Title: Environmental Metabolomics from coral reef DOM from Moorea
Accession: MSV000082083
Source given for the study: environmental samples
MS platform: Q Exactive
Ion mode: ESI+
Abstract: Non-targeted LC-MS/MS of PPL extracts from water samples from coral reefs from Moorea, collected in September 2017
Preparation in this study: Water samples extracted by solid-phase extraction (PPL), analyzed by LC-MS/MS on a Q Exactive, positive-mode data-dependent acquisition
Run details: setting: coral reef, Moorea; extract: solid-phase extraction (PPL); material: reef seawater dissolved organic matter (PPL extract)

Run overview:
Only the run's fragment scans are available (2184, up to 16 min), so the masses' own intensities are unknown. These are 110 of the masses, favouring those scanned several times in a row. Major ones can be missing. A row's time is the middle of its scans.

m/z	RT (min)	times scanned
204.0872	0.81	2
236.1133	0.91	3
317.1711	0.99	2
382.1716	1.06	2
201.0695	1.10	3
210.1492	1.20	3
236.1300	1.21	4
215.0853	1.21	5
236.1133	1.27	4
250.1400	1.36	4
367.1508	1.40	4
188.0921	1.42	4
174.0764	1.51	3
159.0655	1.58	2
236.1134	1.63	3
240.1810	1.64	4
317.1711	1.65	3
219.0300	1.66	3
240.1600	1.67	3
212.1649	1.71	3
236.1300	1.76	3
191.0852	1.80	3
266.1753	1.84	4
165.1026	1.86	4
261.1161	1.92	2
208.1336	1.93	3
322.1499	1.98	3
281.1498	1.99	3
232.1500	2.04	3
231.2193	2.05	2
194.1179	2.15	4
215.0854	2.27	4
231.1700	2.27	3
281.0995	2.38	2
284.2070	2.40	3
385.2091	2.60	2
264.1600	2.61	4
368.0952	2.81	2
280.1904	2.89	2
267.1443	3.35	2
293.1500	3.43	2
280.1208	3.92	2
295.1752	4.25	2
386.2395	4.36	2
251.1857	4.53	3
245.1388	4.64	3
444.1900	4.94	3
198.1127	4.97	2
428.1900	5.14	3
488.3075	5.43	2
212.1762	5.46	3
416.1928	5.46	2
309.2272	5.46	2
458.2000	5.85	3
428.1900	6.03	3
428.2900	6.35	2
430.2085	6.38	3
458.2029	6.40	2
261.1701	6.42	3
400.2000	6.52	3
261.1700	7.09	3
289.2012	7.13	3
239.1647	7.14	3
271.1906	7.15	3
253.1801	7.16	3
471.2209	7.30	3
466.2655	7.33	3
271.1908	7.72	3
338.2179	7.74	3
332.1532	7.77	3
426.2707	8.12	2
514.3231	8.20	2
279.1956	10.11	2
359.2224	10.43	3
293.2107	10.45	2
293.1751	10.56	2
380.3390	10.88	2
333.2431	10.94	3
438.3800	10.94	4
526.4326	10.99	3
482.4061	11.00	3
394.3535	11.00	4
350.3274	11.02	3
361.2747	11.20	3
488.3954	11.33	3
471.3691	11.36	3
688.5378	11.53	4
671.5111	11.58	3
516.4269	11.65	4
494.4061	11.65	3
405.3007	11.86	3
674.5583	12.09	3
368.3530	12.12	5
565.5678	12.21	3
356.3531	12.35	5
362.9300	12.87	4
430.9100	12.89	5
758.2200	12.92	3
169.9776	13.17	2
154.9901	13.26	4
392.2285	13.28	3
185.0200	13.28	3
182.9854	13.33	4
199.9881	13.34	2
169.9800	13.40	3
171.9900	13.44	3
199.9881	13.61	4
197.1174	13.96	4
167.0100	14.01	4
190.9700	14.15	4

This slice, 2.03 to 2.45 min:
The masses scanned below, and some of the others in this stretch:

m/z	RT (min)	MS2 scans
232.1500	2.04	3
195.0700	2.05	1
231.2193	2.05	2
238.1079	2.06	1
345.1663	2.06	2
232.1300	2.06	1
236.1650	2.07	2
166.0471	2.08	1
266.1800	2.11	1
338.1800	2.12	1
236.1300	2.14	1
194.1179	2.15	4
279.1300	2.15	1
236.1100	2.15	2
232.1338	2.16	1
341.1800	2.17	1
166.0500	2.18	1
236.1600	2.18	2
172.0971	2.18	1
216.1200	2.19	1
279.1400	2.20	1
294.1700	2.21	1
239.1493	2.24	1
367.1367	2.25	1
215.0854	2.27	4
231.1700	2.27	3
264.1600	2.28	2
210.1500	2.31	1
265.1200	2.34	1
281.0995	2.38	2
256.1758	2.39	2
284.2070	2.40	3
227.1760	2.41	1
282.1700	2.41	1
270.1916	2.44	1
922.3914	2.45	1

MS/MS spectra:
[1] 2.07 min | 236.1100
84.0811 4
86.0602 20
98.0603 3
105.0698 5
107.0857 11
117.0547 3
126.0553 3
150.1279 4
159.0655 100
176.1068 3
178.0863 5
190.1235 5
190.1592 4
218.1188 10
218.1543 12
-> By mass alone: 107.0857 C8H11+, 86.0602 C4H8NO+. No confident formula. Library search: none.

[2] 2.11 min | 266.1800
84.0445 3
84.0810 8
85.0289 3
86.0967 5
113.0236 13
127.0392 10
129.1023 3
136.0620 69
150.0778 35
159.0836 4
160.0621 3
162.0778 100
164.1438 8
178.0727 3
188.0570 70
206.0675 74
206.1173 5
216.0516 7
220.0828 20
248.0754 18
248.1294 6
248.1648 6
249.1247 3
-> By mass alone: 86.0967 C5H12N+. No confident formula. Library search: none.

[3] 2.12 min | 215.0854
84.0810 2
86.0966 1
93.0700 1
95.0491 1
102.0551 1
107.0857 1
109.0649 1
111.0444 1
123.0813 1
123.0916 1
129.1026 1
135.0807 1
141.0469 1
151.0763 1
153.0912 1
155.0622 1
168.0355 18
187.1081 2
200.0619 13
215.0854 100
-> By mass alone: 123.0916 C7H11N2+, 107.0857 C8H11+, 102.0551 C4H8NO2+, 93.0700 C7H9+, 86.0966 C5H12N+, 84.0810 C5H10N+. Candidate ion formulas, none certain: C9H15N2O2S+, score 0.40. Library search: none.

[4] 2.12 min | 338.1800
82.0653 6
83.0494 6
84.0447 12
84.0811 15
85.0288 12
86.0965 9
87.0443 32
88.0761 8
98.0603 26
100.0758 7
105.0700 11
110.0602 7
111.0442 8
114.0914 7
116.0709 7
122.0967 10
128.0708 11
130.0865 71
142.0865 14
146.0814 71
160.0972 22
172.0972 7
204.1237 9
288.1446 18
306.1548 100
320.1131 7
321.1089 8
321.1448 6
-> C14H28NO8+; most likely C14H27NO8 as [M+H]+. No structure assigned. (p = 0.98). Likely class: Organooxygen compounds.
Peak formulas, by exact mass: 306.1548: C13H24NO7+ | 288.1446: C13H22NO6+ | 204.1237: C9H18NO4+ | 172.0972: C8H14NO3+ | 160.0972: C7H14NO3+ | 146.0814: C6H12NO3+ | 142.0865: C7H12NO2+ | 130.0865: C6H12NO2+ | 128.0708: C6H10NO2+ | 122.0967: C8H12N+ | 116.0709: C5H10NO2+ | 114.0914: C6H12NO+ | 111.0442: C6H7O2+ | 110.0602: C6H8NO+ | 105.0700: C8H9+ | 100.0758: C5H10NO+ | 98.0603: C5H8NO+ | 88.0761: C4H10NO+ | 87.0443: C4H7O2+ | 86.0965: C5H12N+ | 85.0288: C4H5O2+ | 84.0811: C5H10N+ | 84.0447: C4H6NO+ | 83.0494: C5H7O+ | 82.0653: C5H8N+

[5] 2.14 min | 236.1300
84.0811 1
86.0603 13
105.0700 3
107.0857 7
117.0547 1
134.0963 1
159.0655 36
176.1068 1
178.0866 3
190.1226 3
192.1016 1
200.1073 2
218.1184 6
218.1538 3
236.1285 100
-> C13H18NO3+; most likely C13H17NO3 as [M+H]+. No structure assigned.

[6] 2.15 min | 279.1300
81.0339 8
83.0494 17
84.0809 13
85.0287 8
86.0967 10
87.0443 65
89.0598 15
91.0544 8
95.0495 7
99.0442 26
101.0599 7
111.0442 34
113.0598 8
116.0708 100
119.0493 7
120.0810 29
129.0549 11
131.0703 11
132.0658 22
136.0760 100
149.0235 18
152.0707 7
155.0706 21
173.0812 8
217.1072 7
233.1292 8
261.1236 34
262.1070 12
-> Candidate ion formulas, none certain: C9H19N4O6+, score 0.88. If right, neutral C9H18N4O6, [M+H]+. Assuming C9H19N4O6+: assigned product ions: 152.0707 C8H10NO2+, 136.0760 C8H10NO+, 132.0658 C5H10NO3+, 131.0703 C6H11O3+, 129.0549 C6H9O3+, 120.0810 C8H10N+, 116.0708 C5H10NO2+, 113.0598 C6H9O2+, 111.0442 C6H7O2+, 101.0599 C5H9O2+, 99.0442 C5H7O2+, 95.0495 C6H7O+, 91.0544 C7H7+, 89.0598 C4H9O2+, 87.0443 C4H7O2+, 86.0967 C5H12N+, 85.0287 C4H5O2+, 84.0809 C5H10N+, 83.0494 C5H7O+, 81.0339 C5H5O+. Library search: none.

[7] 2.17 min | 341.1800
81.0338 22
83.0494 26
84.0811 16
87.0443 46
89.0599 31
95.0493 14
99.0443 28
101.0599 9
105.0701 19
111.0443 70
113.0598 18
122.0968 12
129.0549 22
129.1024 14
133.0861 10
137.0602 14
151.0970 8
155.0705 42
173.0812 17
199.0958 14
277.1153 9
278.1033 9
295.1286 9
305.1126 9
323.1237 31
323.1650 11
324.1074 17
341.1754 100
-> By mass alone: 155.0705 C8H11O3+, 151.0970 C6H15O4+, 133.0861 C6H13O3+, 129.1024 C6H13N2O+, 129.0549 C6H9O3+, 122.0968 C8H12N+, 113.0598 C6H9O2+, 111.0443 C6H7O2+, 105.0701 C8H9+, 101.0599 C5H9O2+, 99.0443 C5H7O2+, 95.0493 C6H7O+, 89.0599 C4H9O2+, 87.0443 C4H7O2+, 84.0811 C5H10N+, 83.0494 C5H7O+, 81.0338 C5H5O+. Commonly read as 89.0599 (polyethylene glycol unit), 84.0811 (lysine or pipecolate immonium), though other structures fit. No confident formula. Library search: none.

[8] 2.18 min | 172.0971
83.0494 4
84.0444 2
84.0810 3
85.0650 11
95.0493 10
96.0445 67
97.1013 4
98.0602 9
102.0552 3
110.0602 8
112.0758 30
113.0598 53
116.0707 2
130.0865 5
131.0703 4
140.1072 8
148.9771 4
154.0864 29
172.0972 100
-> Ion formula C8H14NO3+; adduct and structure open. (p = 0.99).
Peak formulas, by exact mass: 172.0972: C8H14NO3+ precursor | 154.0864: C8H12NO2+ | 131.0703: C6H11O3+ | 130.0865: C6H12NO2+ | 113.0598: C6H9O2+ | 112.0758: C6H10NO+ | 110.0602: C6H8NO+ | 98.0602: C5H8NO+ | 97.1013: C7H13+ | 96.0445: C5H6NO+ | 95.0493: C6H7O+ | 85.0650: C5H9O+ | 84.0810: C5H10N+ | 83.0494: C5H7O+

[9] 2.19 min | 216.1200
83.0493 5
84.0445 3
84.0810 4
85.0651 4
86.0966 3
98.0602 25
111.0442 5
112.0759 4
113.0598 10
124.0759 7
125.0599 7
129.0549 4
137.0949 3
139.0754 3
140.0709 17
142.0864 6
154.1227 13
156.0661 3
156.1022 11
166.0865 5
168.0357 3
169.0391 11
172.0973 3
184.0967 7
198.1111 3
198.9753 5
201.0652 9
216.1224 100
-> By mass alone: 142.0864 C7H12NO2+, 140.0709 C7H10NO2+, 86.0966 C5H12N+. No confident formula. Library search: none.

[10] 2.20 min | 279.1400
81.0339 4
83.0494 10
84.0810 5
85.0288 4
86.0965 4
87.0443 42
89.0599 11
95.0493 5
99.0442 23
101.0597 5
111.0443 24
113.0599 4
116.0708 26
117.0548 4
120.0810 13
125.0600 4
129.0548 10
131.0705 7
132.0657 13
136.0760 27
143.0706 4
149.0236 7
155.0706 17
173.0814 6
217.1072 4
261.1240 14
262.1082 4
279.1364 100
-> By mass alone: 125.0600 C7H9O2+, 113.0599 C6H9O2+, 111.0443 C6H7O2+, 101.0597 C5H9O2+, 99.0442 C5H7O2+, 95.0493 C6H7O+, 89.0599 C4H9O2+, 87.0443 C4H7O2+, 85.0288 C4H5O2+, 83.0494 C5H7O+, 81.0339 C5H5O+. Commonly read as 89.0599 (polyethylene glycol unit), though other structures fit. No confident formula. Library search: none.

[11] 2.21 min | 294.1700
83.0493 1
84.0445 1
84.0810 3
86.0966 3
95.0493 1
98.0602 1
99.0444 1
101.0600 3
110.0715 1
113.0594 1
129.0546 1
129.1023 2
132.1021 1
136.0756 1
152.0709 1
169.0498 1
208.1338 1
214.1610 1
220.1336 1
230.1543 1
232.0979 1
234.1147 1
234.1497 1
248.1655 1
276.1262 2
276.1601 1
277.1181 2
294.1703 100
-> Ion formula C16H24NO4+; adduct and structure open. (p = 0.99).
Peak formulas, by exact mass: 294.1703: C16H24NO4+ precursor | 276.1601: C16H22NO3+ | 248.1655: C15H22NO2+ | 234.1497: C14H20NO2+ | 232.0979: C13H14NO3+ | 230.1543: C15H20NO+ | 220.1336: C13H18NO2+ | 208.1338: C12H18NO2+ | 169.0498: C8H9O4+ | 152.0709: C8H10NO2+ | 136.0756: C8H10NO+ | 132.1021: C6H14NO2+ | 129.0546: C6H9O3+ | 113.0594: C6H9O2+ | 101.0600: C5H9O2+ | 99.0444: C5H7O2+ | 98.0602: C5H8NO+ | 95.0493: C6H7O+ | 86.0966: C5H12N+ | 84.0810: C5H10N+ | 84.0445: C4H6NO+ | 83.0493: C5H7O+

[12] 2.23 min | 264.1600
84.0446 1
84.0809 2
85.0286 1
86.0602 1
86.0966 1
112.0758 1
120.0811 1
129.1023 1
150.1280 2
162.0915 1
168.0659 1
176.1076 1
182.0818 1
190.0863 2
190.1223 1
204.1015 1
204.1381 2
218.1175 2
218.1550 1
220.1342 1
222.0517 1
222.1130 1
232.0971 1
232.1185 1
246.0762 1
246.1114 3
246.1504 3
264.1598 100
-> Tentative composition C15H22NO3+. This scan alone may not settle the call. (p = 0.90).
Peak formulas, by exact mass: 264.1598: C15H22NO3+ precursor | 246.1504: C15H20NO2+ | 222.1130: C12H16NO3+ | 220.1342: C13H18NO2+ | 218.1550: C14H20NO+ | 218.1175: C13H16NO2+ | 204.1381: C13H18NO+ | 204.1015: C12H14NO2+ | 190.1223: C12H16NO+ | 190.0863: C11H12NO2+ | 182.0818: C9H12NO3+ | 176.1076: C11H14NO+ | 168.0659: C8H10NO3+ | 162.0915: C10H12NO+ | 150.1280: C10H16N+ | 120.0811: C8H10N+ | 112.0758: C6H10NO+ | 86.0966: C5H12N+ | 86.0602: C4H8NO+ | 85.0286: C4H5O2+ | 84.0809: C5H10N+ | 84.0446: C4H6NO+

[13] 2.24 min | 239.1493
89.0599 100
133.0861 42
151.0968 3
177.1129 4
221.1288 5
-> Ion formula C10H23O6+; adduct and structure open. (p = 1.00). Likely class: Organooxygen compounds. May be an in-source fragment.
Peak formulas, by exact mass: 177.1129: C8H17O4+ | 133.0861: C6H13O3+ | 89.0599: C4H9O2+

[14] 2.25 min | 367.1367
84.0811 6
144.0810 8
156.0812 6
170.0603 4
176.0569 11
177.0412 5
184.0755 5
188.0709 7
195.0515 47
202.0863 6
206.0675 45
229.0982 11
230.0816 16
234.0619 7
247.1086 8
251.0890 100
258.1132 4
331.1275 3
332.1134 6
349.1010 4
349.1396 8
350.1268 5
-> By mass alone: 156.0812 C11H10N+, 144.0810 C10H10N+, 84.0811 C5H10N+. No confident formula. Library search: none.

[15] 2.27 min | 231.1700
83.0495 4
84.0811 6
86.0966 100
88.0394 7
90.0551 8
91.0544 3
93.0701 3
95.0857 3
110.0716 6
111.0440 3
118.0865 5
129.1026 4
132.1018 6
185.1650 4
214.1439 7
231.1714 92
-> C11H23N2O3+; most likely C11H22N2O3 as [M+H]+. No structure assigned. (p = 0.74).
Peak formulas, by exact mass: 231.1714: C11H23N2O3+ precursor | 214.1439: C11H20NO3+ | 185.1650: C10H21N2O+ | 132.1018: C6H14NO2+ | 118.0865: C5H12NO2+ | 90.0551: C3H8NO2+ | 88.0394: C3H6NO2+ | 86.0966: C5H12N+ | 84.0811: C5H10N+ | 83.0495: C5H7O+

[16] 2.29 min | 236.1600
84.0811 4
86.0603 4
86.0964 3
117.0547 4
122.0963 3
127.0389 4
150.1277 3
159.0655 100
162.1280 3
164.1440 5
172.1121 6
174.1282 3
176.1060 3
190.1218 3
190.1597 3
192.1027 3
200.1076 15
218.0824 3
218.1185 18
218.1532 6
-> No confident formula. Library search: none.

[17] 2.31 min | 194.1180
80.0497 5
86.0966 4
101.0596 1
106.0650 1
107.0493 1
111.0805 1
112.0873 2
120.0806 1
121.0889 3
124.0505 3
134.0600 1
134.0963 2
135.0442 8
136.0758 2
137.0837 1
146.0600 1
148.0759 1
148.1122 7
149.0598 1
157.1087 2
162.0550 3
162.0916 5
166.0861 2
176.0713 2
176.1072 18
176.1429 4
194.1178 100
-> C11H16NO2+; most likely C11H15NO2 as [M+H]+. No structure assigned. (p = 0.90).
Peak formulas, by exact mass: 194.1178: C11H16NO2+ precursor | 176.1072: C11H14NO+ | 166.0861: C9H12NO2+ | 162.0916: C10H12NO+ | 149.0598: C9H9O2+ | 148.1122: C10H14N+ | 148.0759: C9H10NO+ | 146.0600: C9H8NO+ | 136.0758: C8H10NO+ | 135.0442: C8H7O2+ | 134.0963: C9H12N+ | 134.0600: C8H8NO+ | 121.0889: C8H11N+• | 120.0806: C8H10N+ | 111.0805: C7H11O+ | 107.0493: C7H7O+ | 106.0650: C7H8N+ | 101.0596: C5H9O2+ | 86.0966: C5H12N+ | 80.0497: C5H6N+

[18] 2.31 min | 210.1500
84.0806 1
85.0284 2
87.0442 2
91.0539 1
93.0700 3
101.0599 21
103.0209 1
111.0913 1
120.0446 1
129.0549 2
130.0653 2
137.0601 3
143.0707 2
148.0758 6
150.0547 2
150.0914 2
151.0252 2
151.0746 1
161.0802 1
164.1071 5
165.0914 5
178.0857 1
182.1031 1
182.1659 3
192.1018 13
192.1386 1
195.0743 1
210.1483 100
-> Tentative composition C12H20NO2+. This ion alone may not settle the call. (p = 0.54).
Peak formulas, by exact mass: 210.1483: C12H20NO2+ precursor | 192.1386: C12H18NO+ | 165.0914: C10H13O2+ | 164.1071: C10H14NO+ | 150.0914: C9H12NO+ | 148.0758: C9H10NO+ | 137.0601: C8H9O2+ | 130.0653: C9H8N+ | 101.0599: C5H9O2+ | 93.0700: C7H9+ | 91.0539: C7H7+ | 87.0442: C4H7O2+ | 85.0284: C4H5O2+ | 84.0806: C5H10N+

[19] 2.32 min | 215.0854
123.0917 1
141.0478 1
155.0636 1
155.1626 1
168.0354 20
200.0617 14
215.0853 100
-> Candidate ion formulas, none certain: C9H15N2O2S+, score 0.80. If right, neutral C9H14N2O2S, [M+H]+. Assuming C9H15N2O2S+: fragments: 155.0636 C7H11N2S+, 141.0478 C6H9N2S+, 123.0917 C7H11N2+. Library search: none.

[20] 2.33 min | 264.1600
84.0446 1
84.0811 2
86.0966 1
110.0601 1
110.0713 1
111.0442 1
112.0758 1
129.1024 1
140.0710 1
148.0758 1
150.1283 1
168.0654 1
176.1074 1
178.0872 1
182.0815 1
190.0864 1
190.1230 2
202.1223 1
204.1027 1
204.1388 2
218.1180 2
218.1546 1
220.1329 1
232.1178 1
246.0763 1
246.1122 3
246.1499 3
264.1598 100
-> Ion formula C15H22NO3+; adduct and structure open. (p = 0.96).
Peak formulas, by exact mass: 264.1598: C15H22NO3+ precursor | 246.1499: C15H20NO2+ | 220.1329: C13H18NO2+ | 218.1546: C14H20NO+ | 218.1180: C13H16NO2+ | 204.1388: C13H18NO+ | 204.1027: C12H14NO2+ | 202.1223: C13H16NO+ | 190.1230: C12H16NO+ | 190.0864: C11H12NO2+ | 182.0815: C9H12NO3+ | 178.0872: C10H12NO2+ | 176.1074: C11H14NO+ | 168.0654: C8H10NO3+ | 150.1283: C10H16N+ | 148.0758: C9H10NO+ | 140.0710: C7H10NO2+ | 112.0758: C6H10NO+ | 111.0442: C6H7O2+ | 110.0601: C6H8NO+ | 86.0966: C5H12N+ | 84.0811: C5H10N+ | 84.0446: C4H6NO+

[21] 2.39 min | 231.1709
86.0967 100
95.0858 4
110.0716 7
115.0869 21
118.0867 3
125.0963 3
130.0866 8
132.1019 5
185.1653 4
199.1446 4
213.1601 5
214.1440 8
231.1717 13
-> C11H23N2O3+; most likely C11H22N2O3 as [M+H]+. No structure assigned. (p = 0.92). Likely class: Carboxylic acids and derivatives.
Peak formulas, by exact mass: 231.1717: C11H23N2O3+ precursor | 214.1440: C11H20NO3+ | 213.1601: C11H21N2O2+ | 185.1653: C10H21N2O+ | 132.1019: C6H14NO2+ | 130.0866: C6H12NO2+ | 115.0869: C5H11N2O+ | 86.0967: C5H12N+
Ranked candidates for C11H22N2O3 [M+H]+: CCCCNCC(=O)NC(C(=O)O)C(C)C (6%) | Leucylvaline, CC(C)CC(N)C(=O)NC(C(=O)O)C(C)C (4%) | not listed (90%)

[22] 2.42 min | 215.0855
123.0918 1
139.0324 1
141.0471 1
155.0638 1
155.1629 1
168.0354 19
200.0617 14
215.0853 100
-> Candidate ion formulas, none certain: C9H15N2O2S+, score 0.73. If right, neutral C9H14N2O2S, [M+H]+. Assuming C9H15N2O2S+: assigned product ions: 155.0638 C7H11N2S+, 123.0918 C7H11N2+. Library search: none.

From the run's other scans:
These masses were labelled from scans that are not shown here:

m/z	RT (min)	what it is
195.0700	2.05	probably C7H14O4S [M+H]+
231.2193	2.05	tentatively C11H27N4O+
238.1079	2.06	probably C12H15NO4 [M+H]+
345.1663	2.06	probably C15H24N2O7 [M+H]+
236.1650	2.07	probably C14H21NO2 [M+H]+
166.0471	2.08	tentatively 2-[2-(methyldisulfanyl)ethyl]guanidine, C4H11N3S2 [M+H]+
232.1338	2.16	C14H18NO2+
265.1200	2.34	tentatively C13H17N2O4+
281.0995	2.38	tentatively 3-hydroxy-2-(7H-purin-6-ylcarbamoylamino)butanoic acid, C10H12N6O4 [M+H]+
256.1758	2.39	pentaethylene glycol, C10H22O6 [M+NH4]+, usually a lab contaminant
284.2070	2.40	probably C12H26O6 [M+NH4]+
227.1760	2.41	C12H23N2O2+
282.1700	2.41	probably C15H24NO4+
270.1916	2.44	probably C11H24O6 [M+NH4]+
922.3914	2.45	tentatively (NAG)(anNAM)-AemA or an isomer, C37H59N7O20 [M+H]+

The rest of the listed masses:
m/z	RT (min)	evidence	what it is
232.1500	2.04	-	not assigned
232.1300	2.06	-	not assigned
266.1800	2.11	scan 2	not assigned
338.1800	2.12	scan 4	probably C14H27NO8 [M+H]+
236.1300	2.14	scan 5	probably C13H17NO3 [M+H]+
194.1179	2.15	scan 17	probably C11H15NO2 [M+H]+
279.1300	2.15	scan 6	not assigned
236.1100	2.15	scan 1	not assigned
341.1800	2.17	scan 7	not assigned
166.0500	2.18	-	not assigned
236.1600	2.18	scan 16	not assigned
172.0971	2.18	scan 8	C8H14NO3+
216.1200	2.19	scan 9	not assigned
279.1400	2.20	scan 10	not assigned
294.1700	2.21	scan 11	C16H24NO4+
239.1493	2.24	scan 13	C10H23O6+
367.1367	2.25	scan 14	not assigned
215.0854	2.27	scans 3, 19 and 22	not assigned
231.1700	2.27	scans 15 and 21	probably C11H22N2O3 [M+H]+
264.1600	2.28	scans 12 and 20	tentatively C15H22NO3+
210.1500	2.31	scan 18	tentatively C12H20NO2+